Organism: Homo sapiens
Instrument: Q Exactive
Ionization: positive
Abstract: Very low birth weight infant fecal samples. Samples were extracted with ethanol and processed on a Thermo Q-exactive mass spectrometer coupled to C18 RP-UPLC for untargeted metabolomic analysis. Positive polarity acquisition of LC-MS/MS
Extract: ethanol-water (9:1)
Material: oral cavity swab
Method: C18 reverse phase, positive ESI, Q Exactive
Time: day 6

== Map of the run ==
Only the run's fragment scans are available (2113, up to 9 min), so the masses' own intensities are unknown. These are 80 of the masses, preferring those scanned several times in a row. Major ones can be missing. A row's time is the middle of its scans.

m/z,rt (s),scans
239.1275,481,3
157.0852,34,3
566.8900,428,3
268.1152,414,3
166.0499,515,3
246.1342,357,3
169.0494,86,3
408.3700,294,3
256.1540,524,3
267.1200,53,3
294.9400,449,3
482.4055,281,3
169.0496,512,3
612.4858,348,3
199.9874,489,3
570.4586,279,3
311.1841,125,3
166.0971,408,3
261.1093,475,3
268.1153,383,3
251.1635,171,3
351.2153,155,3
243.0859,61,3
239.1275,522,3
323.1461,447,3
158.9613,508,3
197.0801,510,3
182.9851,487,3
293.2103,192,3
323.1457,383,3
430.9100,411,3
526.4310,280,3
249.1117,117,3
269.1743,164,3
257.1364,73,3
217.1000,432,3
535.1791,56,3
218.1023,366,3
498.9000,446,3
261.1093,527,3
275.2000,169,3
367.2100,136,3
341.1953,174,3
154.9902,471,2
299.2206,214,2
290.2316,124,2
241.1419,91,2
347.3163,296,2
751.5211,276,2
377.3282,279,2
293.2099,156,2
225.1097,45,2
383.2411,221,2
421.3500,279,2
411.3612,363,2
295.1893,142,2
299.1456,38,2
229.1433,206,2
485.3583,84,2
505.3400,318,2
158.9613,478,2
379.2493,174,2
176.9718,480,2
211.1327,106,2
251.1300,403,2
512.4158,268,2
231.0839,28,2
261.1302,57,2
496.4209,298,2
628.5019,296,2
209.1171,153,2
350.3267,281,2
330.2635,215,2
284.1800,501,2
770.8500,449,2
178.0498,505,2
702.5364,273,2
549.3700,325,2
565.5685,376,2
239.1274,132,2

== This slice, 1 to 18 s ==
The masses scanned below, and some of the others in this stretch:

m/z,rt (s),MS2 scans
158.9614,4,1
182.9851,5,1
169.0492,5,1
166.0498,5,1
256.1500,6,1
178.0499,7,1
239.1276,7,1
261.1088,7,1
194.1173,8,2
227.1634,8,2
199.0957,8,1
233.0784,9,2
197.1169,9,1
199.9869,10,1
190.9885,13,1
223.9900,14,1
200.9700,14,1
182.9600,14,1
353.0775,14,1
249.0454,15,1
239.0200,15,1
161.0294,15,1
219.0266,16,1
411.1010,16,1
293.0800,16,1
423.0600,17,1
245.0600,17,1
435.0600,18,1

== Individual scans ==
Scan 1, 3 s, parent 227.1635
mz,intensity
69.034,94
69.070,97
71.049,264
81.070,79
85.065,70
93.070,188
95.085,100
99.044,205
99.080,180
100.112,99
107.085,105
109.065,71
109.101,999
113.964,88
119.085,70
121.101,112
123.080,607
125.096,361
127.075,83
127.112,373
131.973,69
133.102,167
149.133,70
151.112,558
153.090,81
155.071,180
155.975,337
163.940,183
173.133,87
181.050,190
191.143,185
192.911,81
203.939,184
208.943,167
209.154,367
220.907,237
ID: Likely formula C13H22O3 ([M+H]+, ion C13H23O3+).
Fragment ions: 69.034 C4H5O+; 69.070 C5H9+; 71.049 C4H7O+; 81.070 C6H9+; 85.065 C5H9O+; 93.070 C7H9+; 95.085 C7H11+; 99.044 C5H7O2+; 99.080 C6H11O+; 107.085 C8H11+; 109.065 C7H9O+; 109.101 C8H13+; 119.085 C9H11+; 127.075 C7H11O2+; 127.112 C8H15O+; 149.133 C11H17+ (loss of C2H6O3); 151.112 C10H15O+ (loss of C3H8O2); 153.090 C9H13O2+ (loss of C4H10O); 155.071 C8H11O3+ (loss of C5H12); 173.133 C13H17+ (loss of 3 H2O); 191.143 C13H19O+ (loss of 2 H2O); 209.154 C13H21O2+ (loss of H2O)

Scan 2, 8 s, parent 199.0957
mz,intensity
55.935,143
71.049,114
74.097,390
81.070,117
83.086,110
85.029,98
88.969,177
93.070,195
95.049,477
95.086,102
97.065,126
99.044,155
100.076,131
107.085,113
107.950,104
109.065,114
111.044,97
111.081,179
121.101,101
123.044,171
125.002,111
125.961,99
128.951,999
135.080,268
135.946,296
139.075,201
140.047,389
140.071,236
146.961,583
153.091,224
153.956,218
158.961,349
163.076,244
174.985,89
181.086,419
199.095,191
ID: Tentative composition C9H12N4Na+. This ion alone may not settle the call. Much of the strong signal is not assigned to this ion.

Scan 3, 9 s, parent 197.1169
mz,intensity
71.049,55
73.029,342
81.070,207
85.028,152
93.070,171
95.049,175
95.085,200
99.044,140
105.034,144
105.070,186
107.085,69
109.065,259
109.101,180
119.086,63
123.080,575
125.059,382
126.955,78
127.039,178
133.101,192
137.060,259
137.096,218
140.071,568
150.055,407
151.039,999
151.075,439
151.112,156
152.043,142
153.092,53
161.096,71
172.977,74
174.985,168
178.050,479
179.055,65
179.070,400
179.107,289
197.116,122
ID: Ion formula C11H17O3+; adduct and structure open.
Fragment ions: 71.049 C4H7O+; 73.029 C3H5O2+; 81.070 C6H9+; 85.028 C4H5O2+; 93.070 C7H9+; 95.049 C6H7O+; 95.085 C7H11+; 99.044 C5H7O2+ (loss of C6H10O); 105.034 C7H5O+; 105.070 C8H9+ (loss of C3H8O3); 107.085 C8H11+ (loss of C3H6O3); 109.065 C7H9O+ (loss of C4H8O2); 109.101 C8H13+ (loss of C3H4O3); 119.086 C9H11+ (loss of C2H6O3); 125.059 C7H9O2+ (loss of C4H8O); 127.039 C6H7O3+ (loss of C5H10); 137.060 C8H9O2+ (loss of C3H8O); 137.096 C9H13O+ (loss of C2H4O2); 151.075 C9H11O2+ (loss of C2H6O); 151.112 C10H15O+ (loss of CH2O2); 153.092 C9H13O2+ (loss of C2H4O); 161.096 C11H13O+ (loss of 2 H2O); 179.107 C11H15O2+ (loss of H2O); 197.116 C11H17O3+ (precursor)

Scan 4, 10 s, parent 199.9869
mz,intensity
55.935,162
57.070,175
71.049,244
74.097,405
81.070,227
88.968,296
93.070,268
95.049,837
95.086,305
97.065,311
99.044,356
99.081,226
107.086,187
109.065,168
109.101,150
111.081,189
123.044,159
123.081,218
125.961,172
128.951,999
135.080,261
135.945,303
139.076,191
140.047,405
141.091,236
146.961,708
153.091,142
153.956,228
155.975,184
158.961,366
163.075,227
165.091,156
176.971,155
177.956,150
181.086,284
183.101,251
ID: Likely iron adduct ion: FeC5H8N2O3+.

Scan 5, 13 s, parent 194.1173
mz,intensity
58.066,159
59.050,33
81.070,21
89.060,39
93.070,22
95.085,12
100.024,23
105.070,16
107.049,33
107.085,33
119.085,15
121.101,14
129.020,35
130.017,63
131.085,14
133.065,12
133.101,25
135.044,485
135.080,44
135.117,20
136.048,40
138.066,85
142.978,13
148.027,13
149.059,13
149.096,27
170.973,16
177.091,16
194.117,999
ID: Likely formula C11H15NO2 ([M+H]+, ion C11H16NO2+).
Fragment ions: 58.066 C3H8N+; 59.050 C3H7O+; 81.070 C6H9+; 93.070 C7H9+; 107.049 C7H7O+ (loss of C4H9NO); 107.085 C8H11+ (loss of C3H5NO2); 135.044 C8H7O2+ (loss of C3H9N); 135.117 C10H15+ (loss of CHNO2); 194.117 C11H16NO2+ (precursor)

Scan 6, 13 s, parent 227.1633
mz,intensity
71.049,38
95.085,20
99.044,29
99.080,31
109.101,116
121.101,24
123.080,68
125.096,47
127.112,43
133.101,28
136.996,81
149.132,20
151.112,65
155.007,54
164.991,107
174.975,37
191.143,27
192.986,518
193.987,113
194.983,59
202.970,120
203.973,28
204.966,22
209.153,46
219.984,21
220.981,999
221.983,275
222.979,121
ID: Ion formula C13H23O3+; adduct and structure open. A better scan would help confirm this. Much of the strong signal is not assigned to this ion.

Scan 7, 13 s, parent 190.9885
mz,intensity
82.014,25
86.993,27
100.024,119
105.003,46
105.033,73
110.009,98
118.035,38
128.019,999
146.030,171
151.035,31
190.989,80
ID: Likely inorganic or metal-containing ion. A better scan would help confirm this.

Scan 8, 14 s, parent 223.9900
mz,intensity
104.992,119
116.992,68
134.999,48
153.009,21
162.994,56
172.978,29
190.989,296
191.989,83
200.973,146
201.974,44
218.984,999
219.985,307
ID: Likely metal adduct ion.

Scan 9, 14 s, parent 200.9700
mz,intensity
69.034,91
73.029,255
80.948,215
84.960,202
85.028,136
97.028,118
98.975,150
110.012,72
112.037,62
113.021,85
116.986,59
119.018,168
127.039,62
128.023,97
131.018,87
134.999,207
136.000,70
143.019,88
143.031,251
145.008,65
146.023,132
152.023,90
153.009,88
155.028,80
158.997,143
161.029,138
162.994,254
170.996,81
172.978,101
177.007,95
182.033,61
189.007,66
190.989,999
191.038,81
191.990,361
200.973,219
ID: Not annotated.

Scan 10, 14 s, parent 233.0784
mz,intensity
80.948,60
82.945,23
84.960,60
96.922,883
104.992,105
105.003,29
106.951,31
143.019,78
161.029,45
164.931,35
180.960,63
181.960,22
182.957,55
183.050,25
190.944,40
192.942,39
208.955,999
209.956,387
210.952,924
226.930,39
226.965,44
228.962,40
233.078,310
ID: Ion formula C11H14NaO4+; adduct and structure open. This ion alone may not settle the call. Much of the strong signal is not assigned to this ion.

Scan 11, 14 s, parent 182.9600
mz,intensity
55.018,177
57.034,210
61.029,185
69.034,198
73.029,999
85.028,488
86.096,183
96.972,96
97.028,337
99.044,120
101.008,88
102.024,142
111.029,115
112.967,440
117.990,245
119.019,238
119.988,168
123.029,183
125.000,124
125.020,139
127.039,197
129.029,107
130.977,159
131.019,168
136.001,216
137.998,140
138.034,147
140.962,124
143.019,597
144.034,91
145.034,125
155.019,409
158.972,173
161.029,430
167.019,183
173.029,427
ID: No confident match or formula.

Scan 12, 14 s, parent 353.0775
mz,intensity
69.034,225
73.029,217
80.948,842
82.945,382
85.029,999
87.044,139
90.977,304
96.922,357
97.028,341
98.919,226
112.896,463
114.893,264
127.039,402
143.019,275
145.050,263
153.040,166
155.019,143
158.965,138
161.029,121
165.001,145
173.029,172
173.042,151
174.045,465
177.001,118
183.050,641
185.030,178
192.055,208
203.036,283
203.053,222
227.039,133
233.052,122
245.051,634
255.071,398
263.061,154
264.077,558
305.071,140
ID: Small ions: 87.044 C4H7O2+, 85.029 C4H5O2+, 73.029 C3H5O2+.

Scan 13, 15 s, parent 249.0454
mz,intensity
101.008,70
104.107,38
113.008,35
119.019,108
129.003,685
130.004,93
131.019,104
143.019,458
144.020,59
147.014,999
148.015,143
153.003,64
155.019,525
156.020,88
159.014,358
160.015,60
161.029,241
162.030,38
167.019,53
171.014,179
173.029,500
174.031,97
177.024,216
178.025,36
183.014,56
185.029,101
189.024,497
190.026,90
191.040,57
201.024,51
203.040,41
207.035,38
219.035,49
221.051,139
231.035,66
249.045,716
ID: Tentative formulas, best first: C6H9N4O7+ 0.15. Losses from the precursor: CO to 221.051, C2H4O2 to 189.024, CH2O2 + H2O to 185.029.

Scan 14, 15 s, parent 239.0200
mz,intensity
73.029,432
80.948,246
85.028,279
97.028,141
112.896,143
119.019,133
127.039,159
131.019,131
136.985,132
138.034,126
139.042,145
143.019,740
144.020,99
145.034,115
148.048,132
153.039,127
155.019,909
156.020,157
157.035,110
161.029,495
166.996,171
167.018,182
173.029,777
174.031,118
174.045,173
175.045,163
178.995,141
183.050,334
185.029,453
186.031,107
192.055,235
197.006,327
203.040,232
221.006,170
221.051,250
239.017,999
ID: Likely calcium adduct ion: CaC13H11S+.

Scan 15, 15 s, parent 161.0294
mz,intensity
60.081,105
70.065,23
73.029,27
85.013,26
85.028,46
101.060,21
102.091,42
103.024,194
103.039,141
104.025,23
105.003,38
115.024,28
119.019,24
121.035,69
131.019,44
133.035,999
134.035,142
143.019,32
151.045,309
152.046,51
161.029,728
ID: Likely magnesium adduct ion: MgC4H9O5+.

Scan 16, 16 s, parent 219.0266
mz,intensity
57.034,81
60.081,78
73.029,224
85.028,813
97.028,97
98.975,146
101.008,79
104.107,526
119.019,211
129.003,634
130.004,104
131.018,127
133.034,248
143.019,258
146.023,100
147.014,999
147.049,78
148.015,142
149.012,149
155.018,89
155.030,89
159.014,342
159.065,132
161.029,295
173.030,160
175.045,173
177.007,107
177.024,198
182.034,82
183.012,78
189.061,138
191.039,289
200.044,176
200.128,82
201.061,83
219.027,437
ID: Tentative composition C6H12KO6+. Much of the strong signal is not assigned to this ion.

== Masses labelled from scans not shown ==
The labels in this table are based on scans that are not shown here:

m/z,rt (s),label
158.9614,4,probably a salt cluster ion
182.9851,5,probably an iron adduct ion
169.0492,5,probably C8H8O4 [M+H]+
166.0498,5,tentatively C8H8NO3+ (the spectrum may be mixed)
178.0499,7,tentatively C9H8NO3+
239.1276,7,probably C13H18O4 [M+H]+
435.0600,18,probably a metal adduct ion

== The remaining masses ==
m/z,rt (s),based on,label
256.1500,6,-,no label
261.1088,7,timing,probably [M+Na]+ of the molecule that gives 239.1276 (C13H18O4)
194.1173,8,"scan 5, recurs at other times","probably C11H15NO2 [M+H]+ (perhaps background, or a peak's tail)"
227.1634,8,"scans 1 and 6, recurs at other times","probably C13H22O3 [M+H]+ (perhaps background, or a peak's tail)"
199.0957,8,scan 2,tentatively C9H12N4Na+ (the spectrum may be mixed)
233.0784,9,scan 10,probably C11H14NaO4+ (the spectrum may be mixed)
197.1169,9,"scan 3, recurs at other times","C11H17O3+ (perhaps background, or a peak's tail)"
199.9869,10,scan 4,probably an iron adduct ion
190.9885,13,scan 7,probably an inorganic or metal-containing ion
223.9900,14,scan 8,probably a metal adduct ion
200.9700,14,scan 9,no label
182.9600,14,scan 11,no label
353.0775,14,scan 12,no label
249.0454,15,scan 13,no label
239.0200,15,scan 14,probably a calcium adduct ion
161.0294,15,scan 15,probably a magnesium adduct ion
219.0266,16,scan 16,tentatively C6H12KO6+ (the spectrum may be mixed)
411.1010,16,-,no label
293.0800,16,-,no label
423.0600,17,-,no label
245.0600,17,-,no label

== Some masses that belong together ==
- At 7 s, 2 masses probably come from one molecule, C13H18O4: 239.1276 [M+H]+ and 261.1088 [M+Na]+.